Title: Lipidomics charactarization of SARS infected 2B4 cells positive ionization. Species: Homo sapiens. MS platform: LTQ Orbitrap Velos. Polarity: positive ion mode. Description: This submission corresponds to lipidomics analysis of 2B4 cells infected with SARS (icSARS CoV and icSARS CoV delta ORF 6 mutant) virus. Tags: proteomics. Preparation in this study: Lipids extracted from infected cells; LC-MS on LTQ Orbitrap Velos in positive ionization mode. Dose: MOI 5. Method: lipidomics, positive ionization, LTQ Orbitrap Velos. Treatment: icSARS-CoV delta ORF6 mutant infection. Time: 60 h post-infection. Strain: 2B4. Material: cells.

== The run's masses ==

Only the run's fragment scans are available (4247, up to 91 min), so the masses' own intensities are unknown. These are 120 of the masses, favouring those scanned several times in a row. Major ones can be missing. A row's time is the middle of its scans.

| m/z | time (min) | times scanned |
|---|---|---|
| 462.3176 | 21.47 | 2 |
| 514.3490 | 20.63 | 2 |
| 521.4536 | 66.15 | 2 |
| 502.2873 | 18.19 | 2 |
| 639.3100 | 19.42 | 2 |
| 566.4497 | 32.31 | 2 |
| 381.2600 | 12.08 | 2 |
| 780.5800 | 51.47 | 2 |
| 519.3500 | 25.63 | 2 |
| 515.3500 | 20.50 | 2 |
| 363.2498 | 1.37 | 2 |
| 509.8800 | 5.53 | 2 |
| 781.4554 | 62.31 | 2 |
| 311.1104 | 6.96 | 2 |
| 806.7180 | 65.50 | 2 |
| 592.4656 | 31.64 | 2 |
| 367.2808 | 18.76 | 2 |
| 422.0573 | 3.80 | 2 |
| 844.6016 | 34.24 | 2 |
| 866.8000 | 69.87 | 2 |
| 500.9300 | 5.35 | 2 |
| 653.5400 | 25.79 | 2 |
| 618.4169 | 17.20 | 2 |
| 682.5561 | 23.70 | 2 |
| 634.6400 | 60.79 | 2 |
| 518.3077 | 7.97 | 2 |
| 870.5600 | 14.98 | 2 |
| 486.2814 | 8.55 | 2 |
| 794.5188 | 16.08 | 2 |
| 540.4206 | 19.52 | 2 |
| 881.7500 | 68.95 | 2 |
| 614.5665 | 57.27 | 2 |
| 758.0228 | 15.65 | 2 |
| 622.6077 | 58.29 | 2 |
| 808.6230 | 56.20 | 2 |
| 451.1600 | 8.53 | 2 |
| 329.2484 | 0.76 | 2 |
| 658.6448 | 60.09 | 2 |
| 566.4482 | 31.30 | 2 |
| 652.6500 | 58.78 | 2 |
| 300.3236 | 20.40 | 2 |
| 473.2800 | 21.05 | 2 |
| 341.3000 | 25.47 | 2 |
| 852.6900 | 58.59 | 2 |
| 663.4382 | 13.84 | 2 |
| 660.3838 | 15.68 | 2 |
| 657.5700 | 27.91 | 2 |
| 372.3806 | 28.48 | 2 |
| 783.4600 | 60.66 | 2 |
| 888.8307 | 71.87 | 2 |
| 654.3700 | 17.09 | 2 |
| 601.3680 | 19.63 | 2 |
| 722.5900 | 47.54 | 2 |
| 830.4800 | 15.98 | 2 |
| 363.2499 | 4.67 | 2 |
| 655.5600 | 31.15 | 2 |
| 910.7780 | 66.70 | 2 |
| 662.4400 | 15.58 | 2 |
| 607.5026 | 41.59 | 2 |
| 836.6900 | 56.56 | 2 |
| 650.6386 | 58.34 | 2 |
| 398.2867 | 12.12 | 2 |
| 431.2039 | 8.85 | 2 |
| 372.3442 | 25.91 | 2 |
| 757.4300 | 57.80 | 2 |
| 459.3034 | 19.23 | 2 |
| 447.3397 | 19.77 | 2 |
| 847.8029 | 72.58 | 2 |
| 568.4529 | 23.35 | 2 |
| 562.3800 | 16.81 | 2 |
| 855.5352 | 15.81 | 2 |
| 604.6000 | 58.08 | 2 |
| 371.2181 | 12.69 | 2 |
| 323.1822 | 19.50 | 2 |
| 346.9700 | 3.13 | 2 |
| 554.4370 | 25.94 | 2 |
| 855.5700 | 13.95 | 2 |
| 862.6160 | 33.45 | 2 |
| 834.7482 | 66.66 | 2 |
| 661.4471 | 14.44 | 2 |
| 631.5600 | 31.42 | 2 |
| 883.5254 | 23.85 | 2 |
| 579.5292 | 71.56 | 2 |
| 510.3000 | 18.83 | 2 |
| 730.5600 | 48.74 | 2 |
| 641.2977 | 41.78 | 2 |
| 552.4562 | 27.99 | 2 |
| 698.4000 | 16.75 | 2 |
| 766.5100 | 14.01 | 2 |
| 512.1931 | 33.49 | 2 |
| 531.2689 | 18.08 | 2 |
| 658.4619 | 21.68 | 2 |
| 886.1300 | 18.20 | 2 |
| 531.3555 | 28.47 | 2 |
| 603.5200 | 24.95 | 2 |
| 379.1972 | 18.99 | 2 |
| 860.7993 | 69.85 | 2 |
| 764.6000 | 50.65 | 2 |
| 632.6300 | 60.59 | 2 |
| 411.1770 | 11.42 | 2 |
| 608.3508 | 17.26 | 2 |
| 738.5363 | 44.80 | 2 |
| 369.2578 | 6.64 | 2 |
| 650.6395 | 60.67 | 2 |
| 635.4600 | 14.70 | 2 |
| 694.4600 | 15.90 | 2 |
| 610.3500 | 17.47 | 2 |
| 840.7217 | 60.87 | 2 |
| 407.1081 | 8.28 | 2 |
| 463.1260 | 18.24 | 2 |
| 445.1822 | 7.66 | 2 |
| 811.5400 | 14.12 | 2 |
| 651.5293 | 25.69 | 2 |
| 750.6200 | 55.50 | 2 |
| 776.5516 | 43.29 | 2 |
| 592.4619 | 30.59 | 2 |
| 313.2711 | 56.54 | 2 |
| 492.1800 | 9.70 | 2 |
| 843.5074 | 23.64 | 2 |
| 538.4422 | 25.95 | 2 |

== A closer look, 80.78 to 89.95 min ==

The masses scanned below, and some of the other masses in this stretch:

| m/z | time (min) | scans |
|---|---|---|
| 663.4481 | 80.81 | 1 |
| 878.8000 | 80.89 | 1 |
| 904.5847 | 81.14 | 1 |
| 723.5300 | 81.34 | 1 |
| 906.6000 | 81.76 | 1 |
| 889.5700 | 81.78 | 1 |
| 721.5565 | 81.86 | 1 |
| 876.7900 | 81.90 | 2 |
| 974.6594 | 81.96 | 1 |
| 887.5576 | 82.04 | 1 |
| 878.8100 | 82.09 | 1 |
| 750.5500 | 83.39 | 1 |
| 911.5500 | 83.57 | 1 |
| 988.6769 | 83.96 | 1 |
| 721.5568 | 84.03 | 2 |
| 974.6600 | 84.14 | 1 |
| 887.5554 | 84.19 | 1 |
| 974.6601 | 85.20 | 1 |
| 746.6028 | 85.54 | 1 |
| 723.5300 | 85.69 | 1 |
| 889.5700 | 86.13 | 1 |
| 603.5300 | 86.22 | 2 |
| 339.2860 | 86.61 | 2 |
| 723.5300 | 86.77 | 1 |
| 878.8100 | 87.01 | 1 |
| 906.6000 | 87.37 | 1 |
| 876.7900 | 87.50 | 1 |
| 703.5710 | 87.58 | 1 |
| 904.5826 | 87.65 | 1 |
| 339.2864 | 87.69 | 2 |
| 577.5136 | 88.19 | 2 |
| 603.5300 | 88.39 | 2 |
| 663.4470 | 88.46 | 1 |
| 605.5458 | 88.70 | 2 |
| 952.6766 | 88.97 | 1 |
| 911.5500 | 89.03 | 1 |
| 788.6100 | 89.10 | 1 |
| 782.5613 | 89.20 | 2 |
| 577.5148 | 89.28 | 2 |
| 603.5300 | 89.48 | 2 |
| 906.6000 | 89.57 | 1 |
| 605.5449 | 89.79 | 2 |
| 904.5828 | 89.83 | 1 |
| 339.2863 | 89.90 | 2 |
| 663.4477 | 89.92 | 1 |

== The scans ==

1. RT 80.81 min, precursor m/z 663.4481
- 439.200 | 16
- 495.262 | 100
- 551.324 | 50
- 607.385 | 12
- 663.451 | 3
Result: [M+H]+ of C42H63O4P; probably Tris(2,4-di-tert-butylphenyl)phosphate, CC(C)(C)c1ccc(OP(=O)(Oc2ccc(C(C)(C)C)cc2C(C)(C)C)Oc2ccc(C(C)(C)C)cc2C(C)(C)C)c(C(C)(C)C)c1 or a near isomer. Confidence 0.75. Class: Organic phosphoric acids and derivatives.
Annotated peaks: 439.200 C26H32O4P+; 495.262 C30H40O4P+; 551.324 C34H48O4P+; 607.385 C38H56O4P+ (loss of C4H8); 663.451 C42H64O4P+ (precursor)
Possible structures for C42H63O4P [M+H]+ (probability): Tris(2,4-di-tert-butylphenyl)phosphate, CC(C)(C)c1ccc(OP(=O)(Oc2ccc(C(C)(C)C)cc2C(C)(C)C)Oc2ccc(C(C)(C)C)cc2C(C)(C)C)c(C(C)(C)C)c1: 43%; tris(3,5-ditert-butylphenyl) phosphate, CC(C)(C)c1cc(OP(=O)(Oc2cc(C(C)(C)C)cc(C(C)(C)C)c2)Oc2cc(C(C)(C)C)cc(C(C)(C)C)c2)cc(C(C)(C)C)c1: 4%; something else: 53%

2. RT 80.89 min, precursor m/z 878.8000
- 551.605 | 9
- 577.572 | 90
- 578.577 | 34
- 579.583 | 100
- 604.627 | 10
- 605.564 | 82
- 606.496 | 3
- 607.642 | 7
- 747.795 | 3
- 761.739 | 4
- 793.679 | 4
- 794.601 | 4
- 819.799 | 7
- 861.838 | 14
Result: Composition C55H106NO6+; not identified further. What was isolated is the M+2 isotope of that ion.

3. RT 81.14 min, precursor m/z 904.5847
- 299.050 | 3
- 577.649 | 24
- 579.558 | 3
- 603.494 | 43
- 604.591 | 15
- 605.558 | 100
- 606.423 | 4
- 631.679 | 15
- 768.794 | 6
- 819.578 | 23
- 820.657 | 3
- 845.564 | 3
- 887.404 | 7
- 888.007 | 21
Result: Ion formula probably C47H87NO13P+. Confidence 0.58.
Annotated peaks: 603.494 C38H67O5+; 605.558 C36H78O4P+; 606.423 C35H61NO5P+

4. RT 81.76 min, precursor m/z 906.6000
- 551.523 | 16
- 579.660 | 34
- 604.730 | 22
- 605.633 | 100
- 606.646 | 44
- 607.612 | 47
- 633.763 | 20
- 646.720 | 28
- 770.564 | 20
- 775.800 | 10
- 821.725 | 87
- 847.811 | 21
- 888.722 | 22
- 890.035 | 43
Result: Ion formula probably C47H89NO13P+. Another ion of the same compound would help confirm this.

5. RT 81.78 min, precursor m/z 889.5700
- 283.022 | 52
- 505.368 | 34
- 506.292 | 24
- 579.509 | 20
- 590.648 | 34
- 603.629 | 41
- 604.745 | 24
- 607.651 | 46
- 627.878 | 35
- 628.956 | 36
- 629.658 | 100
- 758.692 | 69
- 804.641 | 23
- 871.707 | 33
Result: Ion formula probably C45H87NaO13P+.

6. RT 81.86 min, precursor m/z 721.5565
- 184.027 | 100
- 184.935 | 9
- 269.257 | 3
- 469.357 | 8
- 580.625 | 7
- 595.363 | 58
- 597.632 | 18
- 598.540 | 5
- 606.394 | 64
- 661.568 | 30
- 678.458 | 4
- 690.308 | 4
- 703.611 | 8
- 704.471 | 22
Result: Ion formula probably C42H78N2O5P+. A better scan would help confirm this.

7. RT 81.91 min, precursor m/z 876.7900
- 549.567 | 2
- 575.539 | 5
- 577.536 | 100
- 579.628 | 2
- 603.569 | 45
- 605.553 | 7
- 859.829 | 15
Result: Ion formula probably C55H106NO6+. A better scan would help confirm this. Confidence 0.61.
Annotated peaks: 603.569 C40H75O3+

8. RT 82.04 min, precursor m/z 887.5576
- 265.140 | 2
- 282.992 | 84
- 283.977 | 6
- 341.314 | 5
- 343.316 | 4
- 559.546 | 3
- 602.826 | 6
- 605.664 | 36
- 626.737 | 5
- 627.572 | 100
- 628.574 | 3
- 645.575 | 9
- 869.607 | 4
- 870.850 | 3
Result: Ion formula probably C47H84O13P+. A better scan would help confirm this.

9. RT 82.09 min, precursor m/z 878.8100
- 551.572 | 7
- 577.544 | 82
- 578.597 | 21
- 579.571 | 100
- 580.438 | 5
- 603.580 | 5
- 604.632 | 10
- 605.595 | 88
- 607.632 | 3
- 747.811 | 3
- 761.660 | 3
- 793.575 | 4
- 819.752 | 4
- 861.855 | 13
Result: Ion formula probably C55H108NO6+.

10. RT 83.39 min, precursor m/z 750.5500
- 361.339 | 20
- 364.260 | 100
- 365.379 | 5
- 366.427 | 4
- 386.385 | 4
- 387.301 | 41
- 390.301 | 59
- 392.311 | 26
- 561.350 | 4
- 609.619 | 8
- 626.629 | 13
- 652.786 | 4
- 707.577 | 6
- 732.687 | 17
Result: Ranked ion formulas (unconfirmed): C49H72N3O3+, score 0.09.

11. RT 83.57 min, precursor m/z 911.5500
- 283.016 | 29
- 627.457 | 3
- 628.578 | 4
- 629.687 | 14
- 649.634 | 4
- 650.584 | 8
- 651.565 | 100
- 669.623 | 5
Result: A weak lead: PI 38:3, C47H85O13P, [M+Na]+. A better scan would help confirm this. Confidence 0.56.
Annotated peaks: 283.016 C6H13NaO9P+

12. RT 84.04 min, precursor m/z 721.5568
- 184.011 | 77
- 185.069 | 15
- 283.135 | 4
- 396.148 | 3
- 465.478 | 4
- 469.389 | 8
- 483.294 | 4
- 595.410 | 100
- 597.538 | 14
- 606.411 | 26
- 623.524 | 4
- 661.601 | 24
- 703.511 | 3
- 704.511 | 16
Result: Ion formula probably C42H78N2O5P+. A better scan would help confirm this.

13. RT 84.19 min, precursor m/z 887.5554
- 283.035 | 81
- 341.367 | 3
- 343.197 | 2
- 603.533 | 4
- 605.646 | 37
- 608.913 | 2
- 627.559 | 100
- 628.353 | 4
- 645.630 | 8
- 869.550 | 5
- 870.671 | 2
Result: A weak lead: PI 38:4, C47H83O13P, [M+H]+. A better scan would help confirm this. Confidence 0.68.
Annotated peaks: 283.035 C12H12O6P+; 869.550 C47H82O12P+ (loss of H2O)

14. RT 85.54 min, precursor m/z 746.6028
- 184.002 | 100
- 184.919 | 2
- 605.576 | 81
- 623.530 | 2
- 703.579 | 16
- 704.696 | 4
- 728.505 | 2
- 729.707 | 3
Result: Ranked ion formulas (unconfirmed): C42H85NO7P+, score 0.14.

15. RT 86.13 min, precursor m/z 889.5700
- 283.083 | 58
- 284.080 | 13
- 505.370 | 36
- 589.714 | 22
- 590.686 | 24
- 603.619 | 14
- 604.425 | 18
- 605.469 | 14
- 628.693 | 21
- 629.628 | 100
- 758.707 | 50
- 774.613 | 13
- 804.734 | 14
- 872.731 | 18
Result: Ion formula probably C47H86O13P+. Another ion of the same compound would help confirm this.

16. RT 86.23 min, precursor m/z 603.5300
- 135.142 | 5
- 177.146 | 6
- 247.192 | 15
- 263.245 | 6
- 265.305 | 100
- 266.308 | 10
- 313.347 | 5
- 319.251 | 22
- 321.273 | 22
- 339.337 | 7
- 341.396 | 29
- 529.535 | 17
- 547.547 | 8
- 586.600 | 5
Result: Ion formula probably C39H71O4+.

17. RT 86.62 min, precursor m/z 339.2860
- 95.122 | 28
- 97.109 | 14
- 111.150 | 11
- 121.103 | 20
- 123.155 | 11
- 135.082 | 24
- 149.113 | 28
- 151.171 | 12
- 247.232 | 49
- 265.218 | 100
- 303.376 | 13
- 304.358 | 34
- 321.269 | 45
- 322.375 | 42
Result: Ion formula probably C21H39O3+. A better scan would help confirm this. Some main peaks are unassigned, so the spectrum may be mixed.

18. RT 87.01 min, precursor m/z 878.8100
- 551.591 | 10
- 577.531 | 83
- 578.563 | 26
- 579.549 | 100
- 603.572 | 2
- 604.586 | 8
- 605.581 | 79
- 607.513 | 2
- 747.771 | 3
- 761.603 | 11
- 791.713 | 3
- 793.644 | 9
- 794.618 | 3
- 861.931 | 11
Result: Ion formula probably C55H108NO6+. A better scan would help confirm this.

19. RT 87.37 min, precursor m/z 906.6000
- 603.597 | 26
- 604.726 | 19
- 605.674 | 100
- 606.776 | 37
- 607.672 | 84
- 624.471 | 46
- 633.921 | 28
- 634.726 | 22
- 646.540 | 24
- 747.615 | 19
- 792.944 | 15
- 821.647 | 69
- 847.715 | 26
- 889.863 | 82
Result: Ion formula probably C47H89NO13P+. Another ion of the same compound would help confirm this.

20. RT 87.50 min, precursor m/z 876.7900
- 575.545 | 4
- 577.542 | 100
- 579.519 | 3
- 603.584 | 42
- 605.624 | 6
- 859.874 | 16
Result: Ion formula probably C55H106NO6+. A better scan would help confirm this.

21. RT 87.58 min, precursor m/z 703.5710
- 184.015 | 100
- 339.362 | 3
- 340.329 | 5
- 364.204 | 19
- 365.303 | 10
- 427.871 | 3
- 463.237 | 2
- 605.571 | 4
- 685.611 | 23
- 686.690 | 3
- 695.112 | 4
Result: Ranked ion formulas (unconfirmed): C46H75N2O3+, score 0.09.

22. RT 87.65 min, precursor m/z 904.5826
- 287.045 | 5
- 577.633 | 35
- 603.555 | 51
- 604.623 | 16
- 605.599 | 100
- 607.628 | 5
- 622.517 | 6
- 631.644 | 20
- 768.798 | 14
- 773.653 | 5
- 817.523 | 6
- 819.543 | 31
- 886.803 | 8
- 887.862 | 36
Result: Ion formula probably C47H87NO13P+.

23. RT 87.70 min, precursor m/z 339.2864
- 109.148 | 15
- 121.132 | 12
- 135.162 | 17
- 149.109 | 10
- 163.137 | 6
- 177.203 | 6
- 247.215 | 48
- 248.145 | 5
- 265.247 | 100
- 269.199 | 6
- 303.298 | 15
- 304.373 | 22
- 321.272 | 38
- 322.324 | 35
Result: Ion formula probably C21H39O3+. Some main peaks are unassigned, so the spectrum may be mixed.

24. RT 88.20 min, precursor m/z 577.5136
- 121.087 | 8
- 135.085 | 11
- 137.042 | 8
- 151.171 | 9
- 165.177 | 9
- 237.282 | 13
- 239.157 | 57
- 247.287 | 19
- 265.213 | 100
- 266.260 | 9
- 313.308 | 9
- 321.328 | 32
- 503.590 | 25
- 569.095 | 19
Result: Composition C37H69O4+; not identified further. A better scan would help confirm this.

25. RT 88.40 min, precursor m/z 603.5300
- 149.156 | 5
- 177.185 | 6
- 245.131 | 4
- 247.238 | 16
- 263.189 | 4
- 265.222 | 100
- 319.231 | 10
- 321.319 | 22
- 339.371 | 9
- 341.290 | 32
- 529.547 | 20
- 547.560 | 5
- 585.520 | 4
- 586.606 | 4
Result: Composition C39H71O4+; not identified further. A better scan would help confirm this.

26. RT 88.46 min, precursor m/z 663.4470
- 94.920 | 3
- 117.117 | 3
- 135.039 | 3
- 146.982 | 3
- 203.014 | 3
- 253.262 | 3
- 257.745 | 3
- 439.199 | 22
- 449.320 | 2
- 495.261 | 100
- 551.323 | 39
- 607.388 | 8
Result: [M+H]+ of C42H63O4P; probably Tris(2,4-di-tert-butylphenyl)phosphate, CC(C)(C)c1ccc(OP(=O)(Oc2ccc(C(C)(C)C)cc2C(C)(C)C)Oc2ccc(C(C)(C)C)cc2C(C)(C)C)c(C(C)(C)C)c1 or a near isomer. Confidence 0.75.
Annotated peaks: 439.199 C26H32O4P+; 495.261 C30H40O4P+; 551.323 C34H48O4P+; 607.388 C38H56O4P+ (loss of C4H8)
Possible structures for C42H63O4P [M+H]+ (probability): Tris(2,4-di-tert-butylphenyl)phosphate, CC(C)(C)c1ccc(OP(=O)(Oc2ccc(C(C)(C)C)cc2C(C)(C)C)Oc2ccc(C(C)(C)C)cc2C(C)(C)C)c(C(C)(C)C)c1: 43%; tris(3,5-ditert-butylphenyl) phosphate, CC(C)(C)c1cc(OP(=O)(Oc2cc(C(C)(C)C)cc(C(C)(C)C)c2)Oc2cc(C(C)(C)C)cc(C(C)(C)C)c2)cc(C(C)(C)C)c1: 4%; something else: 53%

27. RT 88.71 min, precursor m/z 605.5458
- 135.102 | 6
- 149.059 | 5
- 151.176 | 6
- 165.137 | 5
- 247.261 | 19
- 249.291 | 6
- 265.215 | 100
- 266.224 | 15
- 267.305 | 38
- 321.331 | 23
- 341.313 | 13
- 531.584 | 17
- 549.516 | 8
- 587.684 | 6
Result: Ion formula probably C39H73O4+.

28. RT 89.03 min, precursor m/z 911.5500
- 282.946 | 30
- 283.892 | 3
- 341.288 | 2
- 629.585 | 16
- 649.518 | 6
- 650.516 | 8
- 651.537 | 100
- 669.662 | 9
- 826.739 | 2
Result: A weak lead: PI 38:3, C47H85O13P, [M+Na]+. A better scan would help confirm this. Confidence 0.61.
Annotated peaks: 282.946 C6H4O11P+; 629.585 C42H77O3+; 649.518 C36H73O9+; 651.537 C36H75O9+

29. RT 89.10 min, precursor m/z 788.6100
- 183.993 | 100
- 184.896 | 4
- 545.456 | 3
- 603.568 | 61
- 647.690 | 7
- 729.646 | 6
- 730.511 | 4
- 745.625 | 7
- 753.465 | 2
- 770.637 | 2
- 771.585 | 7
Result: Ion formula probably C44H87NO8P+. Confidence 0.53.
Annotated peaks: 603.568 C40H75O3+; 771.585 C44H84O8P+ (loss of NH3)

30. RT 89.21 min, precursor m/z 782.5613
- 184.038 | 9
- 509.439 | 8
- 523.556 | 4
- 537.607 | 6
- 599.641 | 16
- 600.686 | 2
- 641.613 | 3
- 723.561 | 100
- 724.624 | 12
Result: Ion formula probably C44H81NO8P+. Confidence 0.57.
Annotated peaks: 184.038 C11H6NO2+; 723.561 C43H80O6P+ (loss of CHNO2)

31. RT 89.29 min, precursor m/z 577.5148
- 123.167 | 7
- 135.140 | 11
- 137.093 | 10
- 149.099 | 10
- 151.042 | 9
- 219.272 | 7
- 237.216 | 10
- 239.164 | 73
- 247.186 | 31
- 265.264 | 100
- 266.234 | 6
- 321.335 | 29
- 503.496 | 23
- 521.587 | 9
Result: Composition C37H69O4+; not identified further. A better scan would help confirm this.

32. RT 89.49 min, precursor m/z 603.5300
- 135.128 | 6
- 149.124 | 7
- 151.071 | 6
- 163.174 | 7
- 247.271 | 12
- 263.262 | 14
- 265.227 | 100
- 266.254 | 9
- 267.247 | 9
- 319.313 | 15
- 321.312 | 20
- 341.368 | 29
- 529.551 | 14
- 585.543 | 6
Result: Ion formula probably C39H71O4+.

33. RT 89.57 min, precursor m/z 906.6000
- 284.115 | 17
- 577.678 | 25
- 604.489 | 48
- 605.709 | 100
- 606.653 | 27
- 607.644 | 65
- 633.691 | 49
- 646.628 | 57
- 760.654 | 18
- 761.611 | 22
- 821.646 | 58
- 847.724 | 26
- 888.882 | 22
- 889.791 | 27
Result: Ion formula probably C47H89NO13P+.

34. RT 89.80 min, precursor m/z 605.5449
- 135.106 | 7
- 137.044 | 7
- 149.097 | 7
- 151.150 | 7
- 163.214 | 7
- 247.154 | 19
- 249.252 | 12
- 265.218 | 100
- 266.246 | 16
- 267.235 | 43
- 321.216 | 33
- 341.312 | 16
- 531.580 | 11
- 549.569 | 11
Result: Composition C39H73O4+; not identified further. A better scan would help confirm this.

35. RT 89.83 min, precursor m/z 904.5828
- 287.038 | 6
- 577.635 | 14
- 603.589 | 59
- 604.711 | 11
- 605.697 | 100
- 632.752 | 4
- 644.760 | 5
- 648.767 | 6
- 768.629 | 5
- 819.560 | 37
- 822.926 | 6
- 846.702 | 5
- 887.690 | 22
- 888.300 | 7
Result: Ion formula probably C47H87NO13P+. Some main peaks are unassigned, so the spectrum may be mixed.

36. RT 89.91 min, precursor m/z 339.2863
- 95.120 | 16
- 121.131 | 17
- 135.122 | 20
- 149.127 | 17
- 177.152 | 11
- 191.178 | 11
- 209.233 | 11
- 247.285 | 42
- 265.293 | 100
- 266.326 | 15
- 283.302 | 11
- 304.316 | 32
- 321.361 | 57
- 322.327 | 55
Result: Composition C21H39O3+; not identified further. A better scan would help confirm this. Some main peaks are unassigned, so the spectrum may be mixed.

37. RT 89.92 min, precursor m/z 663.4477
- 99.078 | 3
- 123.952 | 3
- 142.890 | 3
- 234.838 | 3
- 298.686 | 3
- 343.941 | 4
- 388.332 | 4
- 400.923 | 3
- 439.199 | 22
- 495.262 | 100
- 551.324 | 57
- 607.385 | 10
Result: [M+H]+ of C42H63O4P; probably Tris(2,4-di-tert-butylphenyl)phosphate, CC(C)(C)c1ccc(OP(=O)(Oc2ccc(C(C)(C)C)cc2C(C)(C)C)Oc2ccc(C(C)(C)C)cc2C(C)(C)C)c(C(C)(C)C)c1 or a near isomer. Confidence 0.75. Class: Organic phosphoric acids and derivatives.
Annotated peaks: 439.199 C26H32O4P+; 495.262 C30H40O4P+; 551.324 C34H48O4P+; 607.385 C38H56O4P+ (loss of C4H8)
Possible structures for C42H63O4P [M+H]+ (probability): Tris(2,4-di-tert-butylphenyl)phosphate, CC(C)(C)c1ccc(OP(=O)(Oc2ccc(C(C)(C)C)cc2C(C)(C)C)Oc2ccc(C(C)(C)C)cc2C(C)(C)C)c(C(C)(C)C)c1: 43%; tris(3,5-ditert-butylphenyl) phosphate, CC(C)(C)c1cc(OP(=O)(Oc2cc(C(C)(C)C)cc(C(C)(C)C)c2)Oc2cc(C(C)(C)C)cc(C(C)(C)C)c2)cc(C(C)(C)C)c1: 4%; something else: 53%

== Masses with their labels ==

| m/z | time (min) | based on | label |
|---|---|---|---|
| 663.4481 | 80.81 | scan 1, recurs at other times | likely Tris(2,4-di-tert-butylphenyl)phosphate or an isomer, C42H63O4P [M+H]+, usually a lab contaminant (perhaps background, or a peak's tail) |
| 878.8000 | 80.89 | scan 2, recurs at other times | perhaps an isotope peak of C55H106NO6+ (perhaps background, or a peak's tail) |
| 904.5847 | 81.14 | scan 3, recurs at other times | tentatively C47H87NO13P+ (perhaps background, or a peak's tail) |
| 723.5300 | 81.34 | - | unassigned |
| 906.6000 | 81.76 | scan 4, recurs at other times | tentatively C47H89NO13P+ (perhaps background, or a peak's tail) |
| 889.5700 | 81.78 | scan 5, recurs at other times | tentatively C45H87NaO13P+ (perhaps background, or a peak's tail) |
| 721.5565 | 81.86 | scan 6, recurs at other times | tentatively C42H78N2O5P+ (perhaps background, or a peak's tail) |
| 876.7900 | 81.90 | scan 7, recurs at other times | tentatively C55H106NO6+ (perhaps background, or a peak's tail) |
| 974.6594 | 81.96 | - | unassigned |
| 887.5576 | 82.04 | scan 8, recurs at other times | tentatively C47H84O13P+ (perhaps background, or a peak's tail) |
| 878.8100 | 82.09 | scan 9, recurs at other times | tentatively C55H108NO6+ (perhaps background, or a peak's tail) |
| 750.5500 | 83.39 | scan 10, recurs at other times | unassigned (perhaps background, or a peak's tail) |
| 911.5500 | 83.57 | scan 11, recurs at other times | tentatively PI 38:3, C47H85O13P [M+Na]+ (perhaps background, or a peak's tail) |
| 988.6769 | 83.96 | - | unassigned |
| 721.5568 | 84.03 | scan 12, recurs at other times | tentatively C42H78N2O5P+ (perhaps background, or a peak's tail) |
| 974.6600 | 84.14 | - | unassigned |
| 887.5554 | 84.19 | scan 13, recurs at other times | tentatively PI 38:4, C47H83O13P [M+H]+ (perhaps background, or a peak's tail) |
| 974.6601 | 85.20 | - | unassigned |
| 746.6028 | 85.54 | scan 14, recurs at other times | unassigned (perhaps background, or a peak's tail) |
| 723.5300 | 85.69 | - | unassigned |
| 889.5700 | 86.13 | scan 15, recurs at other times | tentatively C47H86O13P+ (perhaps background, or a peak's tail) |
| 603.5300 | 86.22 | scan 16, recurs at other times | tentatively C39H71O4+ (perhaps background, or a peak's tail) |
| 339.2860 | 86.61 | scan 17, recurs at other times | tentatively C21H39O3+ (the spectrum may be mixed) (perhaps background, or a peak's tail) |
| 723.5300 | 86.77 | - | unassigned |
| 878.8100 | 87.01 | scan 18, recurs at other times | tentatively C55H108NO6+ (perhaps background, or a peak's tail) |
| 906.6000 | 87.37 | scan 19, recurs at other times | tentatively C47H89NO13P+ (perhaps background, or a peak's tail) |
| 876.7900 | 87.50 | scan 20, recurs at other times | tentatively C55H106NO6+ (perhaps background, or a peak's tail) |
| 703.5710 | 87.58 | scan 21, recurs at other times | unassigned (perhaps background, or a peak's tail) |
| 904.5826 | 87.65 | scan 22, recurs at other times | tentatively C47H87NO13P+ (perhaps background, or a peak's tail) |
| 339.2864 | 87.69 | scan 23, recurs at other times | tentatively C21H39O3+ (the spectrum may be mixed) (perhaps background, or a peak's tail) |
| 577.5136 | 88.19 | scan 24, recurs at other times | probably C37H69O4+ (perhaps background, or a peak's tail) |
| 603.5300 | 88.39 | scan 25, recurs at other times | probably C39H71O4+ (perhaps background, or a peak's tail) |
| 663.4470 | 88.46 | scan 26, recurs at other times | likely Tris(2,4-di-tert-butylphenyl)phosphate or an isomer, C42H63O4P [M+H]+, usually a lab contaminant (perhaps background, or a peak's tail) |
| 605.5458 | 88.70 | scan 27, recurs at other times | tentatively C39H73O4+ (perhaps background, or a peak's tail) |
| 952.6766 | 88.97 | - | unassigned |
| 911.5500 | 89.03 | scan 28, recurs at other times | tentatively PI 38:3, C47H85O13P [M+Na]+ (perhaps background, or a peak's tail) |
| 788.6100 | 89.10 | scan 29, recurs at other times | tentatively C44H87NO8P+ (perhaps background, or a peak's tail) |
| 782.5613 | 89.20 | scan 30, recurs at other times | tentatively C44H81NO8P+ (perhaps background, or a peak's tail) |
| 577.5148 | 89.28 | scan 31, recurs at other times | probably C37H69O4+ (perhaps background, or a peak's tail) |
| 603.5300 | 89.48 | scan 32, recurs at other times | tentatively C39H71O4+ (perhaps background, or a peak's tail) |
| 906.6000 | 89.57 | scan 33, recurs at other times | tentatively C47H89NO13P+ (perhaps background, or a peak's tail) |
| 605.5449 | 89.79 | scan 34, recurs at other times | probably C39H73O4+ (perhaps background, or a peak's tail) |
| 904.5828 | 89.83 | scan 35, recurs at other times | tentatively C47H87NO13P+ (the spectrum may be mixed) (perhaps background, or a peak's tail) |
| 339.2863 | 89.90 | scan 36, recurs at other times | probably C21H39O3+ (the spectrum may be mixed) (perhaps background, or a peak's tail) |
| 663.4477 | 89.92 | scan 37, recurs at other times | likely Tris(2,4-di-tert-butylphenyl)phosphate or an isomer, C42H63O4P [M+H]+, usually a lab contaminant (perhaps background, or a peak's tail) |